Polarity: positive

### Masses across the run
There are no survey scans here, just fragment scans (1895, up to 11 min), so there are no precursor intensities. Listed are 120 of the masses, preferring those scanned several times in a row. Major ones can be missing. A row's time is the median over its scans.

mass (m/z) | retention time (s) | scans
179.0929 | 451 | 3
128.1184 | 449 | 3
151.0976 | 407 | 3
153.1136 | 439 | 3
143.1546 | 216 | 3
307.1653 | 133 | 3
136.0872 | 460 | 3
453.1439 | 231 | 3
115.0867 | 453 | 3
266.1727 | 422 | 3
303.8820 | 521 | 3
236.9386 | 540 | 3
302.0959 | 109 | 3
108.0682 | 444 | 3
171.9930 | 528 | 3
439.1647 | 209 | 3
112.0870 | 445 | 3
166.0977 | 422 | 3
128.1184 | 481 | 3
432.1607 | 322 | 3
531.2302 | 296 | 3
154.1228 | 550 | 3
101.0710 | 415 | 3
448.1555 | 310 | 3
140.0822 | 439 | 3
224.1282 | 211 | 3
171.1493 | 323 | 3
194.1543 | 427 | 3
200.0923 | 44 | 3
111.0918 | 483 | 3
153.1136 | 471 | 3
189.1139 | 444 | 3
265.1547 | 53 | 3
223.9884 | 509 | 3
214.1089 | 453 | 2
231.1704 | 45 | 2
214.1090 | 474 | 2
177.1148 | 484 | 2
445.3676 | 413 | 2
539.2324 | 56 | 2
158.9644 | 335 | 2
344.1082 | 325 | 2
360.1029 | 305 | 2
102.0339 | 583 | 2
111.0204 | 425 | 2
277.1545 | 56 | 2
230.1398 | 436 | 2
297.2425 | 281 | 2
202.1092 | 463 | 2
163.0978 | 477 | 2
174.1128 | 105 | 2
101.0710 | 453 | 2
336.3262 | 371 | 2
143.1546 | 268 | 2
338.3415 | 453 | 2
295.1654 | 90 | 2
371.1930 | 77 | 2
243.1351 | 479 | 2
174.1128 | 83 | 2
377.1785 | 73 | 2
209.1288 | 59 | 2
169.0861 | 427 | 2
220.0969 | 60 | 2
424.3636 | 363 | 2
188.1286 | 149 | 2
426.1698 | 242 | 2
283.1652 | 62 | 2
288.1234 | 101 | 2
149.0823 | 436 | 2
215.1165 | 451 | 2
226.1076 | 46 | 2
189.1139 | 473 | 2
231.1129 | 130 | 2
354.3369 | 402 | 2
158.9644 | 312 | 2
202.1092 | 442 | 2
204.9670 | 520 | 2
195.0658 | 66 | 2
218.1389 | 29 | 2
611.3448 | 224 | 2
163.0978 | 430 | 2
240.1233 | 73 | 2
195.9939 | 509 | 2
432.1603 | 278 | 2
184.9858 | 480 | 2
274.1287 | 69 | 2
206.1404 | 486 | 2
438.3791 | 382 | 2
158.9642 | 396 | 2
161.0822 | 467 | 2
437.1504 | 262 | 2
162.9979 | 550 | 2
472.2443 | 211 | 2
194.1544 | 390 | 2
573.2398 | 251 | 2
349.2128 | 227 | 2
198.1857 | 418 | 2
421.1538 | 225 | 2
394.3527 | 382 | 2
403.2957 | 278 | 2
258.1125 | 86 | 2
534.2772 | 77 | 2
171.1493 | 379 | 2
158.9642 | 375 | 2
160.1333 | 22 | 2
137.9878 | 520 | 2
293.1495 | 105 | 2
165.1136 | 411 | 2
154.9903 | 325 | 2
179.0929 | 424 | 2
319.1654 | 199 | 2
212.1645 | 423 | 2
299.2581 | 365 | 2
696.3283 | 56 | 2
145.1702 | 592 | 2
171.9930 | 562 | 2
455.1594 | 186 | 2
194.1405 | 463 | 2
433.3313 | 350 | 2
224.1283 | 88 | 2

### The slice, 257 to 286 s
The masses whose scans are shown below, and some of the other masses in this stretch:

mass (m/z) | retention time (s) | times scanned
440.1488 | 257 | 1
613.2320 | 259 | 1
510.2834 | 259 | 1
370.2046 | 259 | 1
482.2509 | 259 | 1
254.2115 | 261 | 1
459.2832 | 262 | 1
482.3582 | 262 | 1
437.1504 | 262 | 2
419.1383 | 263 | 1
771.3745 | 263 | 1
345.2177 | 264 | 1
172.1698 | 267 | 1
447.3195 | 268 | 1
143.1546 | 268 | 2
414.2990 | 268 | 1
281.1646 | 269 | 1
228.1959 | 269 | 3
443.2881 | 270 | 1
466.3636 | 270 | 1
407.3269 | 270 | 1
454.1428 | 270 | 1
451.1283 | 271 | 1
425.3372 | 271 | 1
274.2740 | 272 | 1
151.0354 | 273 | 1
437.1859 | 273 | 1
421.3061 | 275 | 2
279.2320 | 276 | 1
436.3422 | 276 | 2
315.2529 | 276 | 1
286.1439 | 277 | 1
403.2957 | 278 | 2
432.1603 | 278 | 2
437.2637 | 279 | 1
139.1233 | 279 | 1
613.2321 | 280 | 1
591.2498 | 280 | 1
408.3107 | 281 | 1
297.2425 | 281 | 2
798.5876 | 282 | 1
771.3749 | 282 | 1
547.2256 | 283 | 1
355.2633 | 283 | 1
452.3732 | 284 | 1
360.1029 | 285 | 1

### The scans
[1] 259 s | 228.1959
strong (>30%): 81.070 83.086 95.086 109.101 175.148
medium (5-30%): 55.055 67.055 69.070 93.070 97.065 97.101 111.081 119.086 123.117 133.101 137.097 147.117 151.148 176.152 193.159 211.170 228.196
The ion is C13H26NO2+. (p = 1.00). Class: Fatty Acyls.
Fragment ions:
- 55.055 = C4H7+
- 67.055 = C5H7+
- 69.070 = C5H9+
- 81.070 = C6H9+
- 83.086 = C6H11+
- 93.070 = C7H9+
- 95.086 = C7H11+
- 97.065 = C6H9O+
- 97.101 = C7H13+
- 109.101 = C8H13+
- 111.081 = C7H11O+
- 119.086 = C9H11+
- 123.117 = C9H15+
- 133.101 = C10H13+
- 147.117 = C11H15+
- 151.148 = C11H19+ (loss of C2H7NO2)
- 175.148 = C13H19+ (loss of 2 H2O + NH3)
- 193.159 = C13H21O+ (loss of H2O + NH3)
- 211.170 = C13H23O2+ (loss of NH3)
- 228.196 = C13H26NO2+ precursor

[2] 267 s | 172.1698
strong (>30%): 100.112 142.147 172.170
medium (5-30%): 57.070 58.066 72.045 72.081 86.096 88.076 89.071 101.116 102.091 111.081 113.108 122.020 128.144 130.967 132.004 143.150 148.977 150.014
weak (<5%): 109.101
C10H22NO+; most likely C10H21NO as [M+H]+. No structure assigned. (p = 0.94).
Fragment ions:
- 57.070 = C4H9+
- 58.066 = C3H8N+
- 72.045 = C3H6NO+
- 72.081 = C4H10N+
- 86.096 = C5H12N+ (loss of C5H10O)
- 88.076 = C4H10NO+ (loss of C6H12)
- 100.112 = C6H14N+ (loss of C4H8O)
- 102.091 = C5H12NO+ (loss of C5H10)
- 109.101 = C8H13+
- 128.144 = C8H18N+ (loss of C2H4O)
- 172.170 = C10H22NO+ precursor
Chance of each structure for C10H21NO [M+H]+:
- N,N-Dimethyloctanamide, CCCCCCCC(=O)N(C)C, p=0.08
- N-pentylpentanamide, CCCCCNC(=O)CCCC, p=0.05
- Decanamide, CCCCCCCCCC(N)=O, p=0.05
- something else, p=0.82

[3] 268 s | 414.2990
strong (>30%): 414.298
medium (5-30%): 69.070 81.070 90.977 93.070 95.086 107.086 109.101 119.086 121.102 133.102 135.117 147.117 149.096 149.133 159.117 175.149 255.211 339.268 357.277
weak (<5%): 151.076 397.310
Best ion formula, uncertain: C26H40NO3+. May be an in-source fragment. (p = 0.81).
Fragment ions:
- 69.070 = C5H9+
- 81.070 = C6H9+
- 93.070 = C7H9+
- 95.086 = C7H11+
- 107.086 = C8H11+
- 109.101 = C8H13+
- 119.086 = C9H11+
- 121.102 = C9H13+
- 133.102 = C10H13+
- 135.117 = C10H15+
- 147.117 = C11H15+
- 149.096 = C10H13O+
- 149.133 = C11H17+
- 151.076 = C9H11O2+
- 159.117 = C12H15+
- 175.149 = C13H19+
- 255.211 = C19H27+
- 414.298 = C26H40NO3+ precursor

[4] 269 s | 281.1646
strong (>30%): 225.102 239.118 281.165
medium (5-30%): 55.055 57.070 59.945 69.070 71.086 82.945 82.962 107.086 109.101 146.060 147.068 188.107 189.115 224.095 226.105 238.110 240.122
Best ion formula, uncertain: C18H21N2O+. (p = 0.73).
Fragment ions:
- 55.055 = C4H7+
- 57.070 = C4H9+
- 69.070 = C5H9+
- 71.086 = C5H11+
- 107.086 = C8H11+
- 109.101 = C8H13+
- 146.060 = C9H8NO+
- 147.068 = C9H9NO+•
- 188.107 = C12H14NO+ (loss of C6H7N)
- 189.115 = C12H15NO+•
- 224.095 = C14H12N2O+•
- 225.102 = C14H13N2O+ (loss of C4H8)
- 238.110 = C15H14N2O+•
- 239.118 = C15H15N2O+ (loss of C3H6)
- 281.165 = C18H21N2O+ precursor

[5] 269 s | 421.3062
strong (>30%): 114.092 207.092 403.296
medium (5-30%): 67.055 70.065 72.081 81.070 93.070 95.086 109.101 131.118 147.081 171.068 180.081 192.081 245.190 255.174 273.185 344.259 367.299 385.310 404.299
C24H41N2O4+; most likely C24H40N2O4 as [M+H]+. No structure assigned. (p = 0.76).
Fragment ions:
- 67.055 = C5H7+
- 70.065 = C4H8N+
- 72.081 = C4H10N+
- 81.070 = C6H9+
- 93.070 = C7H9+
- 95.086 = C7H11+
- 109.101 = C8H13+
- 114.092 = C6H12NO+
- 131.118 = C6H15N2O+
- 147.081 = C10H11O+
- 171.068 = C11H9NO+•
- 180.081 = C13H10N+
- 192.081 = C14H10N+
- 207.092 = C14H11N2+
- 245.190 = C17H25O+
- 273.185 = C18H25O2+
- 344.259 = C22H34NO2+ (loss of C2H7NO2)
- 403.296 = C24H39N2O3+ (loss of H2O)

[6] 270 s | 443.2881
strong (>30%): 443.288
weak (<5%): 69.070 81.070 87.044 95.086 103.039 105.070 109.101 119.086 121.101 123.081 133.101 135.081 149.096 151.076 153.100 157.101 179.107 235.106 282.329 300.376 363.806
C24H40N2NaO4+; most likely C24H40N2O4 as [M+Na]+. No structure assigned. Another ion of the same compound would help confirm this. (p = 0.77).
Fragment ions:
- 69.070 = C5H9+
- 81.070 = C6H9+
- 87.044 = C4H7O2+
- 95.086 = C7H11+
- 103.039 = C4H7O3+
- 105.070 = C8H9+
- 109.101 = C8H13+
- 119.086 = C9H11+
- 121.101 = C9H13+
- 123.081 = C8H11O+
- 133.101 = C10H13+
- 135.081 = C9H11O+
- 149.096 = C10H13O+
- 151.076 = C9H11O2+
- 153.100 = C6H14N2NaO+
- 157.101 = C12H13+
- 179.107 = C11H15O2+
- 235.106 = C10H16N2NaO3+
- 443.288 = C24H40N2NaO4+ precursor

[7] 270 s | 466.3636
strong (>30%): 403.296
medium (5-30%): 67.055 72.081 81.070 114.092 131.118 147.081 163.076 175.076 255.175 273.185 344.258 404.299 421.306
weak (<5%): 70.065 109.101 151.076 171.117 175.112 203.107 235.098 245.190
Low-mass fragments fit 131.118 C6H15N2O+, 114.092 C6H12NO+, 81.070 C6H9+, 72.081 C4H10N+, 67.055 C5H7+. Ranked ion formulas (unconfirmed): C26H48N3O4+, score 0.18.

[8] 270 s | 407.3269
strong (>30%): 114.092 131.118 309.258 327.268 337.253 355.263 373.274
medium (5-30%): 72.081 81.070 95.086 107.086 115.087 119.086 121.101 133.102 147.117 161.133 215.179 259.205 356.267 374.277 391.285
Best ion formula, uncertain: C24H43N2O3+. This scan alone may not settle the call. (p = 0.89).
Fragment ions:
- 72.081 = C4H10N+
- 81.070 = C6H9+
- 95.086 = C7H11+
- 107.086 = C8H11+
- 114.092 = C6H12NO+
- 115.087 = C5H11N2O+
- 119.086 = C9H11+
- 121.101 = C9H13+
- 131.118 = C6H15N2O+
- 133.102 = C10H13+
- 147.117 = C11H15+
- 161.133 = C12H17+
- 215.179 = C16H23+
- 259.205 = C18H27O+
- 309.258 = C23H33+
- 327.268 = C23H35O+

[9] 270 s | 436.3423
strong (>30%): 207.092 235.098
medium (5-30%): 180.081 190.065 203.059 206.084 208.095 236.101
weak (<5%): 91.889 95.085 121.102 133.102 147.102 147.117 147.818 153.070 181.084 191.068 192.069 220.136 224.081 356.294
The ion is C26H46NO4+. This scan alone may not settle the call.

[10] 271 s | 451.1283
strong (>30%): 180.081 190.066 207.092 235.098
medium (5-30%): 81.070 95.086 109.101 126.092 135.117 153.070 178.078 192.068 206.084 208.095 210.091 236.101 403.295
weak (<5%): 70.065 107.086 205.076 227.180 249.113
Best ion formula, uncertain: C22H20ClN6O3+. (p = 0.61).
Fragment ions:
- 70.065 = C4H8N+
- 81.070 = C6H9+
- 95.086 = C7H11+
- 107.086 = C8H11+
- 109.101 = C8H13+
- 126.092 = C7H12NO+
- 135.117 = C10H15+
- 153.070 = C12H9+
- 178.078 = C14H10+•
- 180.081 = C13H10N+
- 190.066 = C14H8N+
- 205.076 = C14H9N2+
- 206.084 = C14H10N2+•
- 207.092 = C14H11N2+
- 210.091 = C14H12NO+
- 235.098 = C14H11N4+
- 249.113 = C15H13N4+

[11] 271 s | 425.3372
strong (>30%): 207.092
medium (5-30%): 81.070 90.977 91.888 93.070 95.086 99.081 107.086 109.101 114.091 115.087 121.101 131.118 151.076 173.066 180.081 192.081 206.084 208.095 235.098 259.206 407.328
Best ion formula, uncertain: C24H45N2O4+. Another ion of the same compound would help confirm this.

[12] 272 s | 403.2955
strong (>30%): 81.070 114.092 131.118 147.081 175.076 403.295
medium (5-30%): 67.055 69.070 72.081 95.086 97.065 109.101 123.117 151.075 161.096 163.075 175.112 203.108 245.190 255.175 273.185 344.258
Elutes with scan 5, and the two masses fit one molecule, C24H40N2O4, as [M+H]+ there and [M+H-H2O]+ here. That would make the ion C24H39N2O3+.
Fragment ions:
- 67.055 = C5H7+
- 69.070 = C5H9+
- 72.081 = C4H10N+
- 81.070 = C6H9+
- 95.086 = C7H11+
- 97.065 = C6H9O+
- 109.101 = C8H13+
- 114.092 = C6H12NO+
- 123.117 = C9H15+
- 131.118 = C6H15N2O+
- 147.081 = C10H11O+
- 151.075 = C9H11O2+
- 161.096 = C11H13O+
- 163.075 = C10H11O2+
- 175.076 = C11H11O2+
- 175.112 = C12H15O+
- 203.108 = C13H15O2+
- 245.190 = C17H25O+
- 255.175 = C18H23O+
- 273.185 = C18H25O2+
- 344.258 = C22H34NO2+ (loss of C2H5NO)
- 403.295 = C24H39N2O3+ precursor

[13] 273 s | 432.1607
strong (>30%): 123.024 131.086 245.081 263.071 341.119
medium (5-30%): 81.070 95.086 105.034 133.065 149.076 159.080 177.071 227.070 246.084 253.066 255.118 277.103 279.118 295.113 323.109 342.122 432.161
Best ion formula, uncertain: C26H23FNO4+. (p = 0.78).
Fragment ions:
- 81.070 = C6H9+
- 95.086 = C7H11+
- 105.034 = C7H5O+
- 123.024 = C7H4FO+
- 149.076 = C10H10F+
- 159.080 = C11H11O+
- 177.071 = C11H10FO+
- 227.070 = C14H11O3+
- 245.081 = C14H13O4+
- 277.103 = C19H14FO+
- 295.113 = C19H16FO2+
- 323.109 = C20H16FO3+
- 432.161 = C26H23FNO4+ precursor

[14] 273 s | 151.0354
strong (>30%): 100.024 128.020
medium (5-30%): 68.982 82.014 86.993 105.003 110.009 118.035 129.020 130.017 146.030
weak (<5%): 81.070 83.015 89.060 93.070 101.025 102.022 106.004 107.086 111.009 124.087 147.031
Reads as magnesium adduct ion (MgC5H7N2O2+). (p = 0.79)

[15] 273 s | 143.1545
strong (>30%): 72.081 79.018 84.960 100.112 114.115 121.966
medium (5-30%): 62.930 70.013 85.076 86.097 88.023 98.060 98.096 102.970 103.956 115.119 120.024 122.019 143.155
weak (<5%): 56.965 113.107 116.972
C8H19N2+; most likely C8H18N2 as [M+H]+. No structure assigned. Some main peaks are unassigned, so the spectrum may be mixed.

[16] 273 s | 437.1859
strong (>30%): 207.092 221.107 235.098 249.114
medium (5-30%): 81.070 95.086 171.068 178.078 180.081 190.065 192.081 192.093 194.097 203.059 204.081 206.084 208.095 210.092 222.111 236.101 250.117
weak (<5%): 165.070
C23H26ClN6O+; most likely C23H25ClN6O as [M+H]+. No structure assigned. (p = 0.83).
Fragment ions:
- 81.070 = C6H9+
- 95.086 = C7H11+
- 165.070 = C13H9+
- 171.068 = C8H12ClN2+
- 178.078 = C14H10+•
- 180.081 = C13H10N+
- 190.065 = C14H8N+
- 192.081 = C14H10N+
- 192.093 = C15H12+•
- 194.097 = C14H12N+
- 204.081 = C15H10N+
- 206.084 = C14H10N2+•
- 207.092 = C14H11N2+
- 210.092 = C14H12NO+
- 221.107 = C15H13N2+
- 235.098 = C14H11N4+
- 249.114 = C15H13N4+
Chance of each structure for C23H25ClN6O [M+H]+:
- CCCCc1nc(Cl)c(CO)n1Cc1ccc(-c2ccccc2-c2nnn(C)n2)cc1, p=0.20
- CCCCc1nc(Cl)c(COC)n1Cc1ccc(-c2ccccc2-c2nn[nH]n2)cc1, p=0.15
- something else, p=0.65

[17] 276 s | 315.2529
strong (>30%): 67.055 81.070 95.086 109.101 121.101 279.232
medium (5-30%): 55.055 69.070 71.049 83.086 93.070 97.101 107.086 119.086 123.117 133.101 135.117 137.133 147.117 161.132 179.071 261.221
C18H35O4+; most likely C18H34O4 as [M+H]+. No structure assigned. (p = 0.79).
Fragment ions:
- 55.055 = C4H7+
- 67.055 = C5H7+
- 69.070 = C5H9+
- 71.049 = C4H7O+
- 81.070 = C6H9+
- 83.086 = C6H11+
- 93.070 = C7H9+
- 95.086 = C7H11+
- 97.101 = C7H13+
- 107.086 = C8H11+
- 109.101 = C8H13+
- 119.086 = C9H11+
- 121.101 = C9H13+
- 123.117 = C9H15+
- 133.101 = C10H13+
- 135.117 = C10H15+
- 137.133 = C10H17+
- 147.117 = C11H15+
- 161.132 = C12H17+
- 261.221 = C18H29O+ (loss of 3 H2O)
- 279.232 = C18H31O2+ (loss of 2 H2O)
Chance of each structure for C18H34O4 [M+H]+:
- 18-hydroxy-(9,10)-epoxy-octadecanoate, O=C(O)CCCCCCCC1OC1CCCCCCCCO, p=0.10
- something else, p=0.90

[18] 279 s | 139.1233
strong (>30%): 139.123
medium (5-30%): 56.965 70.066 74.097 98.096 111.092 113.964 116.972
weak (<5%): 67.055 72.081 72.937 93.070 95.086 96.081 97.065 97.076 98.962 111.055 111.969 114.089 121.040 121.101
Best ion formula, uncertain: C8H15N2+. The call may need more than this one scan. (p = 0.73).
Fragment ions:
- 67.055 = C5H7+ (loss of C3H8N2)
- 70.066 = C4H8N+ (loss of C4H7N)
- 72.081 = C4H10N+ (loss of C4H5N)
- 74.097 = C4H12N+ (loss of C4H3N)
- 93.070 = C7H9+ (loss of CH6N2)
- 95.086 = C7H11+ (loss of CH4N2)
- 96.081 = C6H10N+ (loss of C2H5N)
- 97.076 = C5H9N2+ (loss of C3H6)
- 98.096 = C6H12N+ (loss of C2H3N)
- 111.092 = C6H11N2+ (loss of C2H4)
- 139.123 = C8H15N2+ precursor

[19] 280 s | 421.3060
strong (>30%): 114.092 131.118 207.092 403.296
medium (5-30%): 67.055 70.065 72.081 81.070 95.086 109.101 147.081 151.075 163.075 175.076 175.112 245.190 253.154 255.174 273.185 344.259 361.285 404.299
C24H41N2O4+; most likely C24H40N2O4 as [M+H]+. No structure assigned. (p = 0.82).
Fragment ions:
- 67.055 = C5H7+
- 70.065 = C4H8N+
- 72.081 = C4H10N+
- 81.070 = C6H9+
- 95.086 = C7H11+
- 109.101 = C8H13+
- 114.092 = C6H12NO+
- 131.118 = C6H15N2O+
- 147.081 = C10H11O+
- 151.075 = C9H11O2+
- 163.075 = C10H11O2+
- 175.076 = C11H11O2+
- 175.112 = C12H15O+
- 207.092 = C14H11N2+
- 245.190 = C17H25O+
- 253.154 = C13H21N2O3+
- 273.185 = C18H25O2+
- 344.259 = C22H34NO2+ (loss of C2H7NO2)
- 361.285 = C22H37N2O2+ (loss of C2H4O2)
- 403.296 = C24H39N2O3+ (loss of H2O)

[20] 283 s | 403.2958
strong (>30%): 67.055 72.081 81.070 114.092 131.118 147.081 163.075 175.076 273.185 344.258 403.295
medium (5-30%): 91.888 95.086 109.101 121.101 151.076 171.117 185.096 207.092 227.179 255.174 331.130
This mass peaks at the same time as that of scan 5, and the two masses fit one molecule, C24H40N2O4, as [M+H]+ there and [M+H-H2O]+ here. That would make the ion C24H39N2O3+.
Fragment ions:
- 67.055 = C5H7+
- 72.081 = C4H10N+
- 81.070 = C6H9+
- 95.086 = C7H11+
- 109.101 = C8H13+
- 114.092 = C6H12NO+
- 121.101 = C9H13+
- 131.118 = C6H15N2O+
- 147.081 = C10H11O+
- 151.076 = C9H11O2+
- 163.075 = C10H11O2+
- 171.117 = C13H15+
- 175.076 = C11H11O2+
- 185.096 = C13H13O+
- 207.092 = C14H11N2+
- 227.179 = C17H23+
- 255.174 = C18H23O+
- 273.185 = C18H25O2+
- 344.258 = C22H34NO2+ (loss of C2H5NO)
- 403.295 = C24H39N2O3+ precursor

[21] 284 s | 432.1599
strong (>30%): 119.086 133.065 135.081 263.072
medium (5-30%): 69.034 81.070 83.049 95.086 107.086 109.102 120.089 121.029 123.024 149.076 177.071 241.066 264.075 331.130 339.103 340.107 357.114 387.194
Best ion formula, uncertain: C26H23FNO4+. (p = 0.59).
Fragment ions:
- 69.034 = C4H5O+
- 81.070 = C6H9+
- 83.049 = C5H7O+
- 95.086 = C7H11+
- 107.086 = C8H11+
- 109.102 = C8H13+
- 119.086 = C9H11+
- 123.024 = C7H4FO+
- 133.065 = C9H9O+
- 135.081 = C9H11O+
- 149.076 = C10H10F+
- 177.071 = C11H10FO+

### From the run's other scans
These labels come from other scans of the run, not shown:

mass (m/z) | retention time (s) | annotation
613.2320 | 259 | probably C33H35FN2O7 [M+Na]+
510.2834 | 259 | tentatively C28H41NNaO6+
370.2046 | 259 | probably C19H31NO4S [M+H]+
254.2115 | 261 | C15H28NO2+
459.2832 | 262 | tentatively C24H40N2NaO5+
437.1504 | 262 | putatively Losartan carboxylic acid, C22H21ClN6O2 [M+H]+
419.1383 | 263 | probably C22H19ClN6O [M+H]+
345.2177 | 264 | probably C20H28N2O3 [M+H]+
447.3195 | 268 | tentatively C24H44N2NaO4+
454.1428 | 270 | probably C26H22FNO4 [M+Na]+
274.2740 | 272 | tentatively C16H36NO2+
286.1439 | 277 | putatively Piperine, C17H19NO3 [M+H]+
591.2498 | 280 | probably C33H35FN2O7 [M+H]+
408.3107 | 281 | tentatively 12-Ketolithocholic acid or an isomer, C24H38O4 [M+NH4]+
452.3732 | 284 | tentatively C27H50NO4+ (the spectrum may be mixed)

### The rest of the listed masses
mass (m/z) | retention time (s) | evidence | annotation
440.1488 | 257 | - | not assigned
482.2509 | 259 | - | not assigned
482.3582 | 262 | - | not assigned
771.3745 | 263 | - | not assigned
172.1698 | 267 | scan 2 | probably C10H21NO [M+H]+
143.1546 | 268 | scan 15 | probably C8H18N2 [M+H]+ (the spectrum may be mixed)
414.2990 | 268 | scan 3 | tentatively C26H40NO3+
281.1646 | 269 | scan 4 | tentatively C18H21N2O+
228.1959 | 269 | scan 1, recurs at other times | C13H26NO2+ (perhaps background, or a peak's tail)
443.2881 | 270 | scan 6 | probably C24H40N2O4 [M+Na]+
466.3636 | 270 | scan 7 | not assigned
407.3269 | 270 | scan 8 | tentatively C24H43N2O3+
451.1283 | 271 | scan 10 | tentatively C22H20ClN6O3+
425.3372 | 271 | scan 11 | tentatively C24H45N2O4+
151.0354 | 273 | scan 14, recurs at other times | probably a magnesium adduct ion (perhaps background, or a peak's tail)
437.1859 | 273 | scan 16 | probably C23H25ClN6O [M+H]+
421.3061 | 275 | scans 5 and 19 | probably C24H40N2O4 [M+H]+
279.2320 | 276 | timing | probably [M+H-2H2O]+ of the molecule that gives 315.2529 (C18H34O4)
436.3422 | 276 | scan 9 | probably C26H46NO4+
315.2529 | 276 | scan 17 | probably C18H34O4 [M+H]+
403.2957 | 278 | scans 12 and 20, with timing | probably [M+H-H2O]+ of the molecule that gives 421.3061 (C24H40N2O4)
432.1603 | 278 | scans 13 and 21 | tentatively C26H23FNO4+
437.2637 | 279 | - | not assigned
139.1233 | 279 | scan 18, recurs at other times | tentatively C8H15N2+ (perhaps background, or a peak's tail)
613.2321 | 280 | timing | probably [M+Na]+ of the molecule that gives 591.2498 (C33H35FN2O7)
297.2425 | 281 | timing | probably [M+H-H2O]+ of the molecule that gives 315.2529 (C18H34O4)
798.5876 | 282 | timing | probably [2M+NH4]+ of the molecule that gives 408.3107 (tentatively 12-Ketolithocholic acid or an isomer)
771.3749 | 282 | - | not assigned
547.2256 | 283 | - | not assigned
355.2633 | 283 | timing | probably [M+H-2H2O]+ of the molecule that gives 408.3107 (tentatively 12-Ketolithocholic acid or an isomer)
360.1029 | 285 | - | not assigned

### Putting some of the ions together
- At 275 s, 2 masses probably come from one molecule, C24H40N2O4: 421.3061 [M+H]+ and 403.2957 [M+H-H2O]+.
- At 276 s, 3 masses probably come from one molecule, C18H34O4: 315.2529 [M+H]+, 297.2425 [M+H-H2O]+ and 279.2320 [M+H-2H2O]+.
- At 280 s, 2 masses probably come from one molecule, C33H35FN2O7: 591.2498 [M+H]+ and 613.2321 [M+Na]+.
- At 281 s, 3 masses probably come from one molecule, tentatively 12-Ketolithocholic acid or an isomer (C24H38O4): 408.3107 [M+NH4]+, 355.2633 [M+H-2H2O]+ and 798.5876 [2M+NH4]+.